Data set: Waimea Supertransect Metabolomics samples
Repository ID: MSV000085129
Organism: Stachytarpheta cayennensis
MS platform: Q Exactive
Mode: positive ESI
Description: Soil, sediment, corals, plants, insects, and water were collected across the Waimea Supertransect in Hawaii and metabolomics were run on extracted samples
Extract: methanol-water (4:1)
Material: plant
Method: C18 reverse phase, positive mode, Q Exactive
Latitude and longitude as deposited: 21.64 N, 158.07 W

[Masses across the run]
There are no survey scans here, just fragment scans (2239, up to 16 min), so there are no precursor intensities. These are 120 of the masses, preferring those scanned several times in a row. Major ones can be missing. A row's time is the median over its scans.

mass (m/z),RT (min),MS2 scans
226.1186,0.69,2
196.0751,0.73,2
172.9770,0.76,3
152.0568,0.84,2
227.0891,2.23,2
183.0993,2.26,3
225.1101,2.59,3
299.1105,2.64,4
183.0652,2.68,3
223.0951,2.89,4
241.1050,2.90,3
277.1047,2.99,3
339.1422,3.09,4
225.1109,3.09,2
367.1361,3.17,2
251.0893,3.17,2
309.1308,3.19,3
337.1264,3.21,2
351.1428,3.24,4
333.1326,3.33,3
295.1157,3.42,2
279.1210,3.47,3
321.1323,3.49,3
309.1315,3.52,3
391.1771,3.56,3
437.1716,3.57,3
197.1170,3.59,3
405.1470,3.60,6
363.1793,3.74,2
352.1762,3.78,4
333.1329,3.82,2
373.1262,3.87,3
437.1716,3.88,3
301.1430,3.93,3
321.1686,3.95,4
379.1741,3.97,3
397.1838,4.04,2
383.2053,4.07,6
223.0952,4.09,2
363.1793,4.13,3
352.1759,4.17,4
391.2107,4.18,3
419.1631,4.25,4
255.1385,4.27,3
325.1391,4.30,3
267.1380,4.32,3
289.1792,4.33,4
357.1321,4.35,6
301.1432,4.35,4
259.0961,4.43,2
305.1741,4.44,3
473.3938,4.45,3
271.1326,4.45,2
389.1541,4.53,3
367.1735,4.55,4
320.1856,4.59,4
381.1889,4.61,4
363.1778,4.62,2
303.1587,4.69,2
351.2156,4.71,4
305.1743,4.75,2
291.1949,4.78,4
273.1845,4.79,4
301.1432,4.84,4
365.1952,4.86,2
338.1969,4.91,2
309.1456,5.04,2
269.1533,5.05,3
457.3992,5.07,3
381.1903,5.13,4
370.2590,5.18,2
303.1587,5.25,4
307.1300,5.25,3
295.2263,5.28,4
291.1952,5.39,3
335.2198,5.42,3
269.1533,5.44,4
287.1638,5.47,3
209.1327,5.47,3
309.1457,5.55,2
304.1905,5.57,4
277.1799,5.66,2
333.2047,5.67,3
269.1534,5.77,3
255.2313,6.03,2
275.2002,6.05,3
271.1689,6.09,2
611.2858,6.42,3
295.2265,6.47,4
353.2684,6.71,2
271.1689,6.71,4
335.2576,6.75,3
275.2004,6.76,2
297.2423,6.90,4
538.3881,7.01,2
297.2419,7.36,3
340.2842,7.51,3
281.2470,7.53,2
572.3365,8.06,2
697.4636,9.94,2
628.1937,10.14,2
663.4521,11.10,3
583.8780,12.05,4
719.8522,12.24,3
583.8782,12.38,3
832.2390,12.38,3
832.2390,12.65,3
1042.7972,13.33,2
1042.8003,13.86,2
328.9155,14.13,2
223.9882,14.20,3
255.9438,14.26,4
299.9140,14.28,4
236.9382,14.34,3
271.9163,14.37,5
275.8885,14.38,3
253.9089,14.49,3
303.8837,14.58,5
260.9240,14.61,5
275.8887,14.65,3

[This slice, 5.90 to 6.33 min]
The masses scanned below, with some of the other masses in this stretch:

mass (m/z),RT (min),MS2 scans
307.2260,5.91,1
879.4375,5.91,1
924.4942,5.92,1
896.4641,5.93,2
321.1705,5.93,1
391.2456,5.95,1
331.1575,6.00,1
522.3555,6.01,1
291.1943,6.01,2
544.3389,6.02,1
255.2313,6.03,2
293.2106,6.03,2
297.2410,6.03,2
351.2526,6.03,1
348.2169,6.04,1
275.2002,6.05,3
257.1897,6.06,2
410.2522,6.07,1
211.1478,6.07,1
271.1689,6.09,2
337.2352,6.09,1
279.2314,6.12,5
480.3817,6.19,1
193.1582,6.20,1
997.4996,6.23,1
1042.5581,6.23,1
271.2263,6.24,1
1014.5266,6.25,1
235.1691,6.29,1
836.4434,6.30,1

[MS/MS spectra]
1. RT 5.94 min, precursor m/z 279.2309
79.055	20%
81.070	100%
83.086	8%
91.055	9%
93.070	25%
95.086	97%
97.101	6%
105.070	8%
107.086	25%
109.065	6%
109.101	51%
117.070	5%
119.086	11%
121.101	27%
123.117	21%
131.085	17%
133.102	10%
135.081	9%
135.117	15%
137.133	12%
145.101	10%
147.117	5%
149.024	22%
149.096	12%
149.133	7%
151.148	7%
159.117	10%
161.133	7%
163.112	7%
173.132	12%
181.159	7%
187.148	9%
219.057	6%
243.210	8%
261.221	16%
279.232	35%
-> Composition C18H31O2+; not identified further. (p = 1.00). Class: Fatty Acyls.
Peak formulas, by exact mass: 279.232 precursor | 261.221 C18H29O+ loss of H2O | 243.210 C18H27+ loss of 2 H2O | 181.159 C12H21O+ loss of C6H10O | 163.112 C11H15O+ loss of C7H16O | 161.133 C12H17+ loss of C6H14O2 | 151.148 C11H19+ loss of C7H12O2 | 149.133 C11H17+ loss of C7H14O2 | 149.096 C10H13O+ loss of C8H18O | 147.117 C11H15+ loss of C7H16O2 | 145.101 C11H13+ | 137.133 C10H17+ loss of C8H14O2 | 135.117 C10H15+ loss of C8H16O2 | 135.081 C9H11O+ loss of C9H20O | 133.102 C10H13+ loss of C8H18O2 | 131.085 C10H11+ | 123.117 C9H15+ loss of C9H16O2 | 121.101 C9H13+ loss of C9H18O2 | 119.086 C9H11+ loss of C9H20O2 | 117.070 C9H9+ | 109.101 C8H13+ loss of C10H18O2 | 109.065 C7H9O+ loss of C11H22O | 107.086 C8H11+ loss of C10H20O2 | 105.070 C8H9+ loss of C10H22O2 | 97.101 C7H13+ loss of C11H18O2 | 95.086 C7H11+ loss of C11H20O2 | 93.070 C7H9+ loss of C11H22O2 | 91.055 C7H7+ loss of C11H24O2 | 83.086 C6H11+ loss of C12H20O2 | 81.070 C6H9+ loss of C12H22O2 | 79.055 C6H7+

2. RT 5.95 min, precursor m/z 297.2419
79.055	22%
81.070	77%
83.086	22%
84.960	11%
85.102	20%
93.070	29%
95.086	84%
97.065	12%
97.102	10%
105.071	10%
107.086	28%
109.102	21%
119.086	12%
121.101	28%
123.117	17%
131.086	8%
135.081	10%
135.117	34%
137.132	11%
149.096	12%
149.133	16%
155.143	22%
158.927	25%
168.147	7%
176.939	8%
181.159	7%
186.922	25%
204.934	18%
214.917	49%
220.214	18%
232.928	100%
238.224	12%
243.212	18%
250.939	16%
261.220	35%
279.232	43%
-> Composition C18H33O3+; not identified further. (p = 1.00).
Peak formulas, by exact mass: 279.232 C18H31O2+ loss of H2O | 261.220 C18H29O+ loss of 2 H2O | 243.212 C18H27+ loss of 3 H2O | 181.159 C12H21O+ loss of C6H12O2 | 155.143 C10H19O+ loss of C8H14O2 | 149.133 C11H17+ loss of C7H16O3 | 149.096 C10H13O+ | 137.132 C10H17+ loss of C8H16O3 | 135.117 C10H15+ loss of C8H18O3 | 135.081 C9H11O+ | 131.086 C10H11+ | 123.117 C9H15+ loss of C9H18O3 | 121.101 C9H13+ loss of C9H20O3 | 119.086 C9H11+ | 109.102 C8H13+ loss of C10H20O3 | 107.086 C8H11+ loss of C10H22O3 | 105.071 C8H9+ | 97.102 C7H13+ | 97.065 C6H9O+ | 95.086 C7H11+ | 93.070 C7H9+ | 85.102 C6H13+ | 83.086 C6H11+ | 81.070 C6H9+ | 79.055 C6H7+

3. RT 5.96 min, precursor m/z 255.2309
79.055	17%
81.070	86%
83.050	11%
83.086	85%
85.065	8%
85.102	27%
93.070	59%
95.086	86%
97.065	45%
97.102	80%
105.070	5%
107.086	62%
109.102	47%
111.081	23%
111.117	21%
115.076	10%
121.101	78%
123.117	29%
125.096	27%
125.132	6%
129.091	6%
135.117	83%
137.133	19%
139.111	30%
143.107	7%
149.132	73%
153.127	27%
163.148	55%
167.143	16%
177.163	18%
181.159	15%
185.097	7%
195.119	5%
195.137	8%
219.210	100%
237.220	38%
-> Composition C16H31O2+; not identified further. (p = 1.00).
Peak formulas, by exact mass: 237.220 C16H29O+ loss of H2O | 219.210 C16H27+ loss of 2 H2O | 181.159 C12H21O+ loss of C4H10O | 177.163 C13H21+ | 167.143 C11H19O+ loss of C5H12O | 153.127 C10H17O+ loss of C6H14O | 143.107 C8H15O2+ loss of C8H16 | 139.111 C9H15O+ loss of C7H16O | 137.133 C10H17+ loss of C6H14O2 | 135.117 C10H15+ | 129.091 C7H13O2+ loss of C9H18 | 125.132 C9H17+ loss of C7H14O2 | 125.096 C8H13O+ loss of C8H18O | 123.117 C9H15+ loss of C7H16O2 | 121.101 C9H13+ | 115.076 C6H11O2+ loss of C10H20 | 111.117 C8H15+ loss of C8H16O2 | 111.081 C7H11O+ loss of C9H20O | 109.102 C8H13+ loss of C8H18O2 | 107.086 C8H11+ | 105.070 C8H9+ | 97.102 C7H13+ loss of C9H18O2 | 97.065 C6H9O+ loss of C10H22O | 95.086 C7H11+ loss of C9H20O2 | 93.070 C7H9+ | 85.102 C6H13+ loss of C10H18O2 | 85.065 C5H9O+ loss of C11H22O | 83.086 C6H11+ loss of C10H20O2 | 83.050 C5H7O+ loss of C11H24O | 81.070 C6H9+ loss of C10H22O2 | 79.055 C6H7+

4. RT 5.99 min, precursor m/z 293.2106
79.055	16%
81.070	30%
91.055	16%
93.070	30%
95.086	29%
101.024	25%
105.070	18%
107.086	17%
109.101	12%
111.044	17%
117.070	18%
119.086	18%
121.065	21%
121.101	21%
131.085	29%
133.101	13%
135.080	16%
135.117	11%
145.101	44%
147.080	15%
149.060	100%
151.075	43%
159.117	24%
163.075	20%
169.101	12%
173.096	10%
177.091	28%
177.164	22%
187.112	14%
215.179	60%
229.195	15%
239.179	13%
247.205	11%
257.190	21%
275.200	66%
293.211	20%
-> Composition C18H29O3+; not identified further. (p = 1.00).
Peak formulas, by exact mass: 293.211 precursor | 275.200 C18H27O2+ loss of H2O | 257.190 C18H25O+ loss of 2 H2O | 247.205 C17H27O+ loss of CH2O2 | 239.179 C18H23+ loss of 3 H2O | 229.195 C17H25+ loss of CH2O2 + H2O | 215.179 C16H23+ loss of C2H6O3 | 177.164 C13H21+ loss of C5H8O3 | 177.091 C11H13O2+ loss of C7H16O | 163.075 C10H11O2+ loss of C8H18O | 159.117 C12H15+ loss of C6H14O3 | 151.075 C9H11O2+ loss of C9H18O | 149.060 C9H9O2+ loss of C9H20O | 147.080 C10H11O+ loss of C8H18O2 | 145.101 C11H13+ loss of C7H16O3 | 135.117 C10H15+ loss of C8H14O3 | 135.080 C9H11O+ loss of C9H18O2 | 133.101 C10H13+ loss of C8H16O3 | 131.085 C10H11+ loss of C8H18O3 | 121.101 C9H13+ loss of C9H16O3 | 121.065 C8H9O+ loss of C10H20O2 | 119.086 C9H11+ loss of C9H18O3 | 117.070 C9H9+ loss of C9H20O3 | 111.044 C6H7O2+ loss of C12H22O | 109.101 C8H13+ loss of C10H16O3 | 107.086 C8H11+ loss of C10H18O3 | 105.070 C8H9+ loss of C10H20O3 | 101.024 C4H5O3+ loss of C14H24 | 95.086 C7H11+ loss of C11H18O3 | 93.070 C7H9+ | 91.055 C7H7+ | 81.070 C6H9+ | 79.055 C6H7+

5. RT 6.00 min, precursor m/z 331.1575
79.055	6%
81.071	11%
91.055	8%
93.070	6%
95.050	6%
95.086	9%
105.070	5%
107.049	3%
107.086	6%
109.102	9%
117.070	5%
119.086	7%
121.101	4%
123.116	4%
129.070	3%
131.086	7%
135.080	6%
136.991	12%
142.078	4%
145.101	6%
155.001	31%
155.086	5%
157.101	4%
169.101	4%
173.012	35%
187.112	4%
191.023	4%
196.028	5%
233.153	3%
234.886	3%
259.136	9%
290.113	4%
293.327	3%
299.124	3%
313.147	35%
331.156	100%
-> Mass differences fit H2O to 313.147. Low-mass fragments fit 169.101 C13H13+, 157.101 C12H13+, 155.086 C12H11+, 145.101 C11H13+, 131.086 C10H11+, 129.070 C10H9+, 123.116 C9H15+, 121.101 C9H13+, 119.086 C9H11+, 117.070 C9H9+, 109.102 C8H13+, 107.086 C8H11+, 107.049 C7H7O+, 105.070 C8H9+, 95.086 C7H11+, 95.050 C6H7O+, 93.070 C7H9+, 91.055 C7H7+, 81.071 C6H9+, 79.055 C6H7+. No confident formula. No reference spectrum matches.

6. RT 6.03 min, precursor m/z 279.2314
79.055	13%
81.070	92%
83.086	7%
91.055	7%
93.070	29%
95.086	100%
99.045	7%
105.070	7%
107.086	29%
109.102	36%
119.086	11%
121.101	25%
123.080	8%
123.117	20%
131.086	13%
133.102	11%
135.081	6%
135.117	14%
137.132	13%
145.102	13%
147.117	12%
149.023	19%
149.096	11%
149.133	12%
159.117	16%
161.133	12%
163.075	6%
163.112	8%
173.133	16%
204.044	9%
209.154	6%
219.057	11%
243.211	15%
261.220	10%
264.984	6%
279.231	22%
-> Probably FA 18:3, C18H30O2, as [M+H]+. (p = 0.82).
Peak formulas, by exact mass: 279.231 precursor | 243.211 C18H27+ loss of 2 H2O | 209.154 C13H21O2+ loss of C5H10 | 163.112 C11H15O+ loss of C7H16O | 161.133 C12H17+ loss of C6H14O2 | 149.133 C11H17+ loss of C7H14O2 | 149.096 C10H13O+ loss of C8H18O | 147.117 C11H15+ loss of C7H16O2 | 145.102 C11H13+ | 137.132 C10H17+ loss of C8H14O2 | 135.117 C10H15+ loss of C8H16O2 | 135.081 C9H11O+ loss of C9H20O | 133.102 C10H13+ loss of C8H18O2 | 131.086 C10H11+ | 123.117 C9H15+ loss of C9H16O2 | 123.080 C8H11O+ loss of C10H20O | 121.101 C9H13+ loss of C9H18O2 | 119.086 C9H11+ loss of C9H20O2 | 109.102 C8H13+ loss of C10H18O2 | 107.086 C8H11+ loss of C10H20O2 | 105.070 C8H9+ loss of C10H22O2 | 99.045 C5H7O2+ loss of C13H24 | 95.086 C7H11+ loss of C11H20O2 | 93.070 C7H9+ loss of C11H22O2 | 91.055 C7H7+ loss of C11H24O2 | 83.086 C6H11+ loss of C12H20O2 | 81.070 C6H9+ loss of C12H22O2 | 79.055 C6H7+

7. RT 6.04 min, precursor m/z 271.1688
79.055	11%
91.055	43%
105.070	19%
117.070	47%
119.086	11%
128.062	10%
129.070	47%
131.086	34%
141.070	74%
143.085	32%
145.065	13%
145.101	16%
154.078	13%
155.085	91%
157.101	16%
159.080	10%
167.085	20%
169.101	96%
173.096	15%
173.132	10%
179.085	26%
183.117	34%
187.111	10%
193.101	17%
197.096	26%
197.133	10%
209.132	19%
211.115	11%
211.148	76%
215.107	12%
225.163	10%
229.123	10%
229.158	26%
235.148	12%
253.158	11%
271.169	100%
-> Composition C18H23O2+; not identified further. (p = 1.00).
Peak formulas, by exact mass: 271.169 precursor | 253.158 C18H21O+ loss of H2O | 235.148 C18H19+ loss of 2 H2O | 229.158 C16H21O+ loss of C2H2O | 229.123 C15H17O2+ loss of C3H6 | 225.163 C17H21+ loss of CH2O2 | 215.107 C14H15O2+ loss of C4H8 | 211.148 C16H19+ loss of C2H4O2 | 209.132 C16H17+ loss of C2H6O2 | 197.133 C15H17+ loss of C3H6O2 | 197.096 C14H13O+ loss of C4H10O | 193.101 C15H13+ | 187.111 C13H15O+ loss of C5H8O | 183.117 C14H15+ loss of C4H8O2 | 173.132 C13H17+ loss of C5H6O2 | 173.096 C12H13O+ loss of C6H10O | 169.101 C13H13+ loss of C5H10O2 | 167.085 C13H11+ loss of C5H12O2 | 159.080 C11H11O+ loss of C7H12O | 157.101 C12H13+ loss of C6H10O2 | 155.085 C12H11+ loss of C6H12O2 | 154.078 C12H10+• | 145.101 C11H13+ loss of C7H10O2 | 145.065 C10H9O+ loss of C8H14O | 143.085 C11H11+ loss of C7H12O2 | 141.070 C11H9+ loss of C7H14O2 | 131.086 C10H11+ loss of C8H12O2 | 129.070 C10H9+ loss of C8H14O2 | 128.062 C10H8+• | 119.086 C9H11+ loss of C9H12O2 | 117.070 C9H9+ loss of C9H14O2 | 105.070 C8H9+ loss of C10H14O2 | 91.055 C7H7+ loss of C11H16O2 | 79.055 C6H7+ loss of C12H16O2

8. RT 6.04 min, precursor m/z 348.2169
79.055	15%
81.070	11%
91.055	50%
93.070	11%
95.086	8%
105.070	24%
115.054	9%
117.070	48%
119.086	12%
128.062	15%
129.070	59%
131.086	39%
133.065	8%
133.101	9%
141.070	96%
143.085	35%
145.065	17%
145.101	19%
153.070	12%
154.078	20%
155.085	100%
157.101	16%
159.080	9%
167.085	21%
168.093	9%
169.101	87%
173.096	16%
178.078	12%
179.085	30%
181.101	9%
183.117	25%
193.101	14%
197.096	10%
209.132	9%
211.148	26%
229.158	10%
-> Composition C20H30NO4+; not identified further. (p = 1.00).
Peak formulas, by exact mass: 229.158 C16H21O+ loss of C4H9NO3 | 211.148 C16H19+ loss of C4H11NO4 | 183.117 C14H15+ loss of C6H15NO4 | 181.101 C14H13+ | 179.085 C14H11+ | 178.078 C14H10+• | 173.096 C12H13O+ loss of C8H17NO3 | 169.101 C13H13+ loss of C7H17NO4 | 167.085 C13H11+ | 159.080 C11H11O+ loss of C9H19NO3 | 157.101 C12H13+ loss of C8H17NO4 | 155.085 C12H11+ loss of C8H19NO4 | 154.078 C12H10+• | 153.070 C12H9+ | 145.101 C11H13+ | 145.065 C10H9O+ | 143.085 C11H11+ | 141.070 C11H9+ | 133.101 C10H13+ | 133.065 C9H9O+ | 131.086 C10H11+ | 129.070 C10H9+ | 128.062 C10H8+• | 119.086 C9H11+ | 117.070 C9H9+ | 115.054 C9H7+ | 105.070 C8H9+ | 95.086 C7H11+ | 93.070 C7H9+ | 91.055 C7H7+ | 81.070 C6H9+ | 79.055 C6H7+

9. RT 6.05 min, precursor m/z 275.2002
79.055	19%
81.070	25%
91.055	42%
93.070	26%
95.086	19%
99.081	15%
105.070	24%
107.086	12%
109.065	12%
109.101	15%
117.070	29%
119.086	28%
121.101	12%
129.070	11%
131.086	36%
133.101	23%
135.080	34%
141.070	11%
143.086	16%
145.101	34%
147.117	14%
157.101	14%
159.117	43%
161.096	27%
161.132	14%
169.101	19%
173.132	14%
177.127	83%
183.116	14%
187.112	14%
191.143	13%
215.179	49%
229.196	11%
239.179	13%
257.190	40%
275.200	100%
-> Composition C18H27O2+; not identified further. (p = 1.00).
Peak formulas, by exact mass: 275.200 precursor | 257.190 C18H25O+ loss of H2O | 239.179 C18H23+ loss of 2 H2O | 229.196 C17H25+ loss of CH2O2 | 215.179 C16H23+ loss of C2H4O2 | 191.143 C13H19O+ loss of C5H8O | 187.112 C13H15O+ loss of C5H12O | 177.127 C12H17O+ loss of C6H10O | 173.132 C13H17+ loss of C5H10O2 | 161.132 C12H17+ loss of C6H10O2 | 161.096 C11H13O+ loss of C7H14O | 159.117 C12H15+ loss of C6H12O2 | 157.101 C12H13+ loss of C6H14O2 | 147.117 C11H15+ loss of C7H12O2 | 145.101 C11H13+ loss of C7H14O2 | 143.086 C11H11+ loss of C7H16O2 | 141.070 C11H9+ | 135.080 C9H11O+ loss of C9H16O | 133.101 C10H13+ loss of C8H14O2 | 131.086 C10H11+ loss of C8H16O2 | 129.070 C10H9+ loss of C8H18O2 | 121.101 C9H13+ loss of C9H14O2 | 119.086 C9H11+ loss of C9H16O2 | 117.070 C9H9+ loss of C9H18O2 | 109.101 C8H13+ loss of C10H14O2 | 109.065 C7H9O+ loss of C11H18O | 107.086 C8H11+ loss of C10H16O2 | 105.070 C8H9+ loss of C10H18O2 | 99.081 C6H11O+ loss of C12H16O | 95.086 C7H11+ loss of C11H16O2 | 93.070 C7H9+ loss of C11H18O2 | 91.055 C7H7+ loss of C11H20O2 | 81.070 C6H9+ loss of C12H18O2 | 79.055 C6H7+ loss of C12H20O2

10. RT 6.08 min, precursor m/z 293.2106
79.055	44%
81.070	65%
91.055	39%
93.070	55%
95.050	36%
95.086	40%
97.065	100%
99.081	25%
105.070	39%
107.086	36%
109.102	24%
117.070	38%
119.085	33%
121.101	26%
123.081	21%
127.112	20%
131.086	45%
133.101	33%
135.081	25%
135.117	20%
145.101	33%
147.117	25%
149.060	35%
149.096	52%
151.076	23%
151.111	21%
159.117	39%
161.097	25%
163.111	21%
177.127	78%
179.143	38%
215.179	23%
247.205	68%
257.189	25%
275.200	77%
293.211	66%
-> Likely formula C18H28O3 ([M+H]+, ion C18H29O3+). (p = 0.82).
Peak formulas, by exact mass: 293.211 precursor | 275.200 C18H27O2+ loss of H2O | 257.189 C18H25O+ loss of 2 H2O | 247.205 C17H27O+ loss of CH2O2 | 215.179 C16H23+ loss of C2H6O3 | 179.143 C12H19O+ loss of C6H10O2 | 177.127 C12H17O+ loss of C6H12O2 | 161.097 C11H13O+ loss of C7H16O2 | 159.117 C12H15+ loss of C6H14O3 | 151.111 C10H15O+ loss of C8H14O2 | 151.076 C9H11O2+ loss of C9H18O | 149.096 C10H13O+ loss of C8H16O2 | 149.060 C9H9O2+ loss of C9H20O | 147.117 C11H15+ loss of C7H14O3 | 145.101 C11H13+ loss of C7H16O3 | 135.117 C10H15+ loss of C8H14O3 | 135.081 C9H11O+ loss of C9H18O2 | 133.101 C10H13+ loss of C8H16O3 | 131.086 C10H11+ loss of C8H18O3 | 127.112 C8H15O+ loss of C10H14O2 | 123.081 C8H11O+ loss of C10H18O2 | 121.101 C9H13+ loss of C9H16O3 | 119.085 C9H11+ loss of C9H18O3 | 117.070 C9H9+ loss of C9H20O3 | 109.102 C8H13+ loss of C10H16O3 | 107.086 C8H11+ loss of C10H18O3 | 105.070 C8H9+ loss of C10H20O3 | 99.081 C6H11O+ loss of C12H18O2 | 97.065 C6H9O+ loss of C12H20O2 | 95.086 C7H11+ loss of C11H18O3 | 95.050 C6H7O+ loss of C12H22O2 | 93.070 C7H9+ | 91.055 C7H7+ | 81.070 C6H9+ | 79.055 C6H7+

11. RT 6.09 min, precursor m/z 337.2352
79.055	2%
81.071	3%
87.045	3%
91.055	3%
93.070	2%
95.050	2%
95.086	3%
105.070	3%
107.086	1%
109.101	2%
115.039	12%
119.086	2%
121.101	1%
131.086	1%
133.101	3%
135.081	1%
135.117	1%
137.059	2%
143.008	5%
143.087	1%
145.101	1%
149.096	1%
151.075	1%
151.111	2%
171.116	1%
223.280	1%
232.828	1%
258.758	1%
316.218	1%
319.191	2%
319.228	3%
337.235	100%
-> Low-mass fragments fit 145.101 C11H13+, 135.117 C10H15+, 133.101 C10H13+, 131.086 C10H11+, 121.101 C9H13+, 119.086 C9H11+, 115.039 C5H7O3+, 109.101 C8H13+, 107.086 C8H11+, 105.070 C8H9+, 95.086 C7H11+, 95.050 C6H7O+, 93.070 C7H9+, 91.055 C7H7+, 87.045 C4H7O2+, 81.071 C6H9+, 79.055 C6H7+. No confident formula. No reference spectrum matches.

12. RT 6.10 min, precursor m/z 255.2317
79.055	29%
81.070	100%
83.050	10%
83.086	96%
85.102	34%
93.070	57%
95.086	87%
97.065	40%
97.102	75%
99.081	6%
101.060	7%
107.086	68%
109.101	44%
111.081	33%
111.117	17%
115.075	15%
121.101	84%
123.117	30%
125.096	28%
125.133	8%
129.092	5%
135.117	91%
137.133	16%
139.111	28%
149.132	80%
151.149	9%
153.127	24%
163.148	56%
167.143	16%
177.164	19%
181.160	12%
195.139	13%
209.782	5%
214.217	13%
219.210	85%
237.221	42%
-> Composition C16H31O2+; not identified further. (p = 1.00). Class: Fatty Acyls.
Peak formulas, by exact mass: 237.221 C16H29O+ loss of H2O | 219.210 C16H27+ loss of 2 H2O | 181.160 C12H21O+ loss of C4H10O | 177.164 C13H21+ | 167.143 C11H19O+ loss of C5H12O | 153.127 C10H17O+ loss of C6H14O | 151.149 C11H19+ loss of C5H12O2 | 139.111 C9H15O+ loss of C7H16O | 137.133 C10H17+ loss of C6H14O2 | 135.117 C10H15+ | 129.092 C7H13O2+ loss of C9H18 | 125.133 C9H17+ loss of C7H14O2 | 125.096 C8H13O+ loss of C8H18O | 123.117 C9H15+ loss of C7H16O2 | 121.101 C9H13+ | 115.075 C6H11O2+ loss of C10H20 | 111.117 C8H15+ loss of C8H16O2 | 111.081 C7H11O+ loss of C9H20O | 109.101 C8H13+ loss of C8H18O2 | 107.086 C8H11+ | 101.060 C5H9O2+ loss of C11H22 | 99.081 C6H11O+ loss of C10H20O | 97.102 C7H13+ loss of C9H18O2 | 97.065 C6H9O+ loss of C10H22O | 95.086 C7H11+ loss of C9H20O2 | 93.070 C7H9+ | 85.102 C6H13+ loss of C10H18O2 | 83.086 C6H11+ loss of C10H20O2 | 83.050 C5H7O+ loss of C11H24O | 81.070 C6H9+ loss of C10H22O2 | 79.055 C6H7+

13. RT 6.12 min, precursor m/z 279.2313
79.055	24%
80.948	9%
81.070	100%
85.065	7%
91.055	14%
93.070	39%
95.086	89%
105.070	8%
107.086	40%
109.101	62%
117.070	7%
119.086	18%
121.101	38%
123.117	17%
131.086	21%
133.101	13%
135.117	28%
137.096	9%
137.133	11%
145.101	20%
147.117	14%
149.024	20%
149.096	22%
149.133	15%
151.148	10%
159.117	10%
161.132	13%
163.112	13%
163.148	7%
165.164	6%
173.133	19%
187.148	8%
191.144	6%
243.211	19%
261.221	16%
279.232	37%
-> Composition C18H31O2+; not identified further. (p = 1.00).
Peak formulas, by exact mass: 279.232 precursor | 261.221 C18H29O+ loss of H2O | 243.211 C18H27+ loss of 2 H2O | 191.144 C13H19O+ loss of C5H12O | 165.164 C12H21+ loss of C6H10O2 | 163.148 C12H19+ loss of C6H12O2 | 163.112 C11H15O+ loss of C7H16O | 161.132 C12H17+ loss of C6H14O2 | 151.148 C11H19+ loss of C7H12O2 | 149.133 C11H17+ loss of C7H14O2 | 149.096 C10H13O+ loss of C8H18O | 147.117 C11H15+ loss of C7H16O2 | 145.101 C11H13+ | 137.133 C10H17+ loss of C8H14O2 | 137.096 C9H13O+ loss of C9H18O | 135.117 C10H15+ loss of C8H16O2 | 133.101 C10H13+ loss of C8H18O2 | 131.086 C10H11+ | 123.117 C9H15+ loss of C9H16O2 | 121.101 C9H13+ loss of C9H18O2 | 119.086 C9H11+ loss of C9H20O2 | 117.070 C9H9+ | 109.101 C8H13+ loss of C10H18O2 | 107.086 C8H11+ loss of C10H20O2 | 105.070 C8H9+ loss of C10H22O2 | 95.086 C7H11+ loss of C11H20O2 | 93.070 C7H9+ loss of C11H22O2 | 91.055 C7H7+ loss of C11H24O2 | 85.065 C5H9O+ loss of C13H22O | 81.070 C6H9+ loss of C12H22O2 | 79.055 C6H7+

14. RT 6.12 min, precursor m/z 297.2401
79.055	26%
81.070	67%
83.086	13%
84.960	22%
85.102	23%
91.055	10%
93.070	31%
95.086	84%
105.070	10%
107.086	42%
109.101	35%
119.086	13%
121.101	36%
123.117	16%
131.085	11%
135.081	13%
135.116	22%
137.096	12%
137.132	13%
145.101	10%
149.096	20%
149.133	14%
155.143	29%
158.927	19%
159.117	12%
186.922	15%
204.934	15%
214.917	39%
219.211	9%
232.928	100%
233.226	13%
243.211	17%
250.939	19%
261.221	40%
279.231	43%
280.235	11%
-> Composition C18H33O3+; not identified further. (p = 1.00).
Peak formulas, by exact mass: 279.231 C18H31O2+ loss of H2O | 261.221 C18H29O+ loss of 2 H2O | 243.211 C18H27+ loss of 3 H2O | 233.226 C17H29+ loss of CH2O2 + H2O | 219.211 C16H27+ loss of C2H6O3 | 159.117 C12H15+ | 155.143 C10H19O+ loss of C8H14O2 | 149.133 C11H17+ loss of C7H16O3 | 149.096 C10H13O+ | 145.101 C11H13+ | 137.132 C10H17+ loss of C8H16O3 | 137.096 C9H13O+ loss of C9H20O2 | 135.116 C10H15+ loss of C8H18O3 | 135.081 C9H11O+ | 131.085 C10H11+ | 123.117 C9H15+ loss of C9H18O3 | 121.101 C9H13+ loss of C9H20O3 | 119.086 C9H11+ | 109.101 C8H13+ loss of C10H20O3 | 107.086 C8H11+ loss of C10H22O3 | 105.070 C8H9+ | 95.086 C7H11+ | 93.070 C7H9+ | 91.055 C7H7+ | 85.102 C6H13+ | 83.086 C6H11+ | 81.070 C6H9+ | 79.055 C6H7+

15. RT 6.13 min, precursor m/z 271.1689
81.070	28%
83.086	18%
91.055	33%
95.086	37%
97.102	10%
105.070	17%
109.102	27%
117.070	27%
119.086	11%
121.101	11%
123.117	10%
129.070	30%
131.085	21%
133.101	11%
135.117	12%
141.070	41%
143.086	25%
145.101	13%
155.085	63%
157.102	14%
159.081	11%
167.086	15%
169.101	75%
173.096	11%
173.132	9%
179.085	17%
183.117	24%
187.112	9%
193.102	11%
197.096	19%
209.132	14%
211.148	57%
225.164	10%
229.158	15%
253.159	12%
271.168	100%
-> Composition C18H23O2+; not identified further. (p = 1.00).
Peak formulas, by exact mass: 271.168 precursor | 253.159 C18H21O+ loss of H2O | 229.158 C16H21O+ loss of C2H2O | 225.164 C17H21+ loss of CH2O2 | 211.148 C16H19+ loss of C2H4O2 | 209.132 C16H17+ loss of C2H6O2 | 197.096 C14H13O+ loss of C4H10O | 193.102 C15H13+ | 187.112 C13H15O+ loss of C5H8O | 183.117 C14H15+ loss of C4H8O2 | 173.132 C13H17+ loss of C5H6O2 | 173.096 C12H13O+ loss of C6H10O | 169.101 C13H13+ loss of C5H10O2 | 167.086 C13H11+ loss of C5H12O2 | 159.081 C11H11O+ loss of C7H12O | 157.102 C12H13+ loss of C6H10O2 | 155.085 C12H11+ loss of C6H12O2 | 145.101 C11H13+ loss of C7H10O2 | 143.086 C11H11+ loss of C7H12O2 | 141.070 C11H9+ loss of C7H14O2 | 135.117 C10H15+ loss of C8H8O2 | 133.101 C10H13+ loss of C8H10O2 | 131.085 C10H11+ loss of C8H12O2 | 129.070 C10H9+ loss of C8H14O2 | 123.117 C9H15+ loss of C9H8O2 | 121.101 C9H13+ loss of C9H10O2 | 119.086 C9H11+ loss of C9H12O2 | 117.070 C9H9+ loss of C9H14O2 | 109.102 C8H13+ loss of C10H10O2 | 105.070 C8H9+ loss of C10H14O2 | 97.102 C7H13+ loss of C11H10O2 | 95.086 C7H11+ loss of C11H12O2 | 91.055 C7H7+ loss of C11H16O2 | 83.086 C6H11+ loss of C12H12O2 | 81.070 C6H9+ loss of C12H14O2

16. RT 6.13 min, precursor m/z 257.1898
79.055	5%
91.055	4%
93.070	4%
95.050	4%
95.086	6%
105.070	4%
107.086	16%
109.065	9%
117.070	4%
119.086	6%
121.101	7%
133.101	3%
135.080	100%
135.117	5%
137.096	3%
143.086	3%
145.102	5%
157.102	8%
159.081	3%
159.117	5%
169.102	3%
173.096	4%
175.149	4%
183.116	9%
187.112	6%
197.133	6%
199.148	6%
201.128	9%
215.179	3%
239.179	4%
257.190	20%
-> Appears at about the same time as scan 10, and the two masses fit one molecule, C18H28O3, as [M+H]+ there and [M+H-2H2O]+ here. So this ion is probably C18H25O+.
Peak formulas, by exact mass: 257.190 precursor | 201.128 C14H17O+ loss of C4H8 | 199.148 C15H19+ loss of C3H6O | 197.133 C15H17+ loss of C3H8O | 187.112 C13H15O+ loss of C5H10 | 183.116 C14H15+ loss of C4H10O | 173.096 C12H13O+ loss of C6H12 | 159.117 C12H15+ loss of C6H10O | 157.102 C12H13+ loss of C6H12O | 145.102 C11H13+ loss of C7H12O | 135.117 C10H15+ loss of C8H10O | 135.080 C9H11O+ loss of C9H14 | 121.101 C9H13+ loss of C9H12O | 119.086 C9H11+ loss of C9H14O | 117.070 C9H9+ loss of C9H16O | 109.065 C7H9O+ loss of C11H16 | 107.086 C8H11+ loss of C10H14O | 95.086 C7H11+ loss of C11H14O | 91.055 C7H7+ loss of C11H18O | 79.055 C6H7+ loss of C12H18O

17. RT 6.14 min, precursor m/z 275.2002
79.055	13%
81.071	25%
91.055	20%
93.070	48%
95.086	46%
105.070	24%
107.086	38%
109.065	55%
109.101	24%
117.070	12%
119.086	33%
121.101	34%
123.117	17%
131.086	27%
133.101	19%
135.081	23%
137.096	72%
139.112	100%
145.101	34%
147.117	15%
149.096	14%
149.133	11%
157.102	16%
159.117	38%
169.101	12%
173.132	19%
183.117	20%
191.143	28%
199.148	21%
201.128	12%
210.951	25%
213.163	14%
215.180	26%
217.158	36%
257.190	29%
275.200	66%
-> Comes out with scan 10, and together they fit one molecule, C18H28O3, as [M+H]+ there and [M+H-H2O]+ here. So this ion is probably C18H27O2+.
Peak formulas, by exact mass: 275.200 precursor | 257.190 C18H25O+ loss of H2O | 217.158 C15H21O+ loss of C3H6O | 215.180 C16H23+ loss of C2H4O2 | 213.163 C16H21+ loss of C2H6O2 | 201.128 C14H17O+ loss of C4H10O | 199.148 C15H19+ loss of C3H8O2 | 191.143 C13H19O+ loss of C5H8O | 173.132 C13H17+ loss of C5H10O2 | 159.117 C12H15+ loss of C6H12O2 | 157.102 C12H13+ loss of C6H14O2 | 149.133 C11H17+ loss of C7H10O2 | 149.096 C10H13O+ loss of C8H14O | 147.117 C11H15+ loss of C7H12O2 | 145.101 C11H13+ loss of C7H14O2 | 139.112 C9H15O+ loss of C9H12O | 137.096 C9H13O+ loss of C9H14O | 135.081 C9H11O+ loss of C9H16O | 133.101 C10H13+ loss of C8H14O2 | 131.086 C10H11+ loss of C8H16O2 | 123.117 C9H15+ loss of C9H12O2 | 121.101 C9H13+ loss of C9H14O2 | 119.086 C9H11+ loss of C9H16O2 | 117.070 C9H9+ loss of C9H18O2 | 109.101 C8H13+ loss of C10H14O2 | 109.065 C7H9O+ loss of C11H18O | 107.086 C8H11+ loss of C10H16O2 | 105.070 C8H9+ loss of C10H18O2 | 95.086 C7H11+ loss of C11H16O2 | 93.070 C7H9+ loss of C11H18O2 | 91.055 C7H7+ loss of C11H20O2 | 81.071 C6H9+ loss of C12H18O2 | 79.055 C6H7+ loss of C12H20O2

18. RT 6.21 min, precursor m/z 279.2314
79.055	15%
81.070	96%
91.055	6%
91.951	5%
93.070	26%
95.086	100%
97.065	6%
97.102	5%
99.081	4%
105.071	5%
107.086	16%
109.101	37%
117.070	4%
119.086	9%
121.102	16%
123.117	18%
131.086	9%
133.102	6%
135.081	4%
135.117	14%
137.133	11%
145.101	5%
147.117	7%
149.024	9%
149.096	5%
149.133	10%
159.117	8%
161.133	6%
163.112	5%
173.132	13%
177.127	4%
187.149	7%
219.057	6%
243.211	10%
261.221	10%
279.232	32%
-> Probably FA 18:3, C18H30O2, as [M+H]+. (p = 0.83).
Peak formulas, by exact mass: 279.232 precursor | 261.221 C18H29O+ loss of H2O | 243.211 C18H27+ loss of 2 H2O | 177.127 C12H17O+ loss of C6H14O | 163.112 C11H15O+ loss of C7H16O | 161.133 C12H17+ loss of C6H14O2 | 149.133 C11H17+ loss of C7H14O2 | 149.096 C10H13O+ loss of C8H18O | 147.117 C11H15+ loss of C7H16O2 | 145.101 C11H13+ | 137.133 C10H17+ loss of C8H14O2 | 135.117 C10H15+ loss of C8H16O2 | 133.102 C10H13+ loss of C8H18O2 | 131.086 C10H11+ | 123.117 C9H15+ loss of C9H16O2 | 121.102 C9H13+ loss of C9H18O2 | 119.086 C9H11+ loss of C9H20O2 | 117.070 C9H9+ | 109.101 C8H13+ loss of C10H18O2 | 107.086 C8H11+ loss of C10H20O2 | 105.071 C8H9+ loss of C10H22O2 | 97.102 C7H13+ loss of C11H18O2 | 97.065 C6H9O+ loss of C12H22O | 95.086 C7H11+ loss of C11H20O2 | 93.070 C7H9+ loss of C11H22O2 | 91.055 C7H7+ loss of C11H24O2 | 81.070 C6H9+ loss of C12H22O2 | 79.055 C6H7+

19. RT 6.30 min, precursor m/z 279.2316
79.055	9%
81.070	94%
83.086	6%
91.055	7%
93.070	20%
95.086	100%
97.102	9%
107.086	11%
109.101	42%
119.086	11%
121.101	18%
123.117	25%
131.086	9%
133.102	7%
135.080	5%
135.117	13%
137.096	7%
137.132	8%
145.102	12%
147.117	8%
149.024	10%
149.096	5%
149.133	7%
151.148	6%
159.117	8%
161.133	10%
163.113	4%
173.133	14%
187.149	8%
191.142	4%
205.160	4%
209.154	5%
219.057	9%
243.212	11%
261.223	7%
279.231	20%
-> Tentative: FA 18:3 (C18H30O2, [M+H]+).
Peak formulas, by exact mass: 279.231 precursor | 261.223 C18H29O+ loss of H2O | 243.212 C18H27+ loss of 2 H2O | 209.154 C13H21O2+ loss of C5H10 | 191.142 C13H19O+ loss of C5H12O | 163.113 C11H15O+ loss of C7H16O | 161.133 C12H17+ loss of C6H14O2 | 151.148 C11H19+ loss of C7H12O2 | 149.133 C11H17+ loss of C7H14O2 | 149.096 C10H13O+ loss of C8H18O | 147.117 C11H15+ loss of C7H16O2 | 145.102 C11H13+ | 137.132 C10H17+ loss of C8H14O2 | 137.096 C9H13O+ loss of C9H18O | 135.117 C10H15+ loss of C8H16O2 | 133.102 C10H13+ loss of C8H18O2 | 131.086 C10H11+ | 123.117 C9H15+ loss of C9H16O2 | 121.101 C9H13+ loss of C9H18O2 | 119.086 C9H11+ loss of C9H20O2 | 109.101 C8H13+ loss of C10H18O2 | 107.086 C8H11+ loss of C10H20O2 | 97.102 C7H13+ loss of C11H18O2 | 95.086 C7H11+ loss of C11H20O2 | 93.070 C7H9+ loss of C11H22O2 | 91.055 C7H7+ loss of C11H24O2 | 83.086 C6H11+ loss of C12H20O2 | 81.070 C6H9+ loss of C12H22O2 | 79.055 C6H7+

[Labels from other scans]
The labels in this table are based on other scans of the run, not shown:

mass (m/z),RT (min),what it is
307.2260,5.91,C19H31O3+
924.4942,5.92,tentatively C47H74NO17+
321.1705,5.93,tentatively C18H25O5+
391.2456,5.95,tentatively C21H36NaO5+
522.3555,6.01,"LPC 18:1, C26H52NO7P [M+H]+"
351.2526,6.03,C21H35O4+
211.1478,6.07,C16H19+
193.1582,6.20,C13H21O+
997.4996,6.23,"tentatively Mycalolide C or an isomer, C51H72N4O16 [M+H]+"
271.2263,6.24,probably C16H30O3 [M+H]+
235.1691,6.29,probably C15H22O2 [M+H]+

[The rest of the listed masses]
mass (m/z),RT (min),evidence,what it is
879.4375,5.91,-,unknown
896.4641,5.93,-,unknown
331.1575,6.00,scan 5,unknown
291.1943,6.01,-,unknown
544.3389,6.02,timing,probably [M+Na]+ of the molecule that gives 522.3555 (LPC 18:1)
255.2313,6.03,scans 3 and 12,C16H31O2+
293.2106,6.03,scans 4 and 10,probably C18H28O3 [M+H]+
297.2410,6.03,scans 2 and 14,C18H33O3+
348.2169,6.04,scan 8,C20H30NO4+
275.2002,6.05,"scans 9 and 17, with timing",probably [M+H-H2O]+ of the molecule that gives 293.2106 (C18H28O3)
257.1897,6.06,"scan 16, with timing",probably [M+H-2H2O]+ of the molecule that gives 293.2106 (C18H28O3)
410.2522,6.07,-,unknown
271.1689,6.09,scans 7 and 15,C18H23O2+
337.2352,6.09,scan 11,unknown
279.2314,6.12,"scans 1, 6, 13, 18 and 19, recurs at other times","likely FA 18:3, C18H30O2 [M+H]+ (perhaps background, or a peak's tail)"
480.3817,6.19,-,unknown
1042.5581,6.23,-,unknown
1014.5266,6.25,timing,probably [M+NH4]+ of the molecule that gives 997.4996 (tentatively Mycalolide C or an isomer)
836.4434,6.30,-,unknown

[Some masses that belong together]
- At 6.01 min, 2 masses probably come from one molecule, LPC 18:1 (C26H52NO7P): 522.3555 [M+H]+ and 544.3389 [M+Na]+.
- At 6.03 min, 3 masses probably come from one molecule, C18H28O3: 293.2106 [M+H]+, 275.2002 [M+H-H2O]+ and 257.1897 [M+H-2H2O]+.
- At 6.23 min, 2 masses probably come from one molecule, tentatively Mycalolide C or an isomer (C51H72N4O16): 997.4996 [M+H]+ and 1014.5266 [M+NH4]+.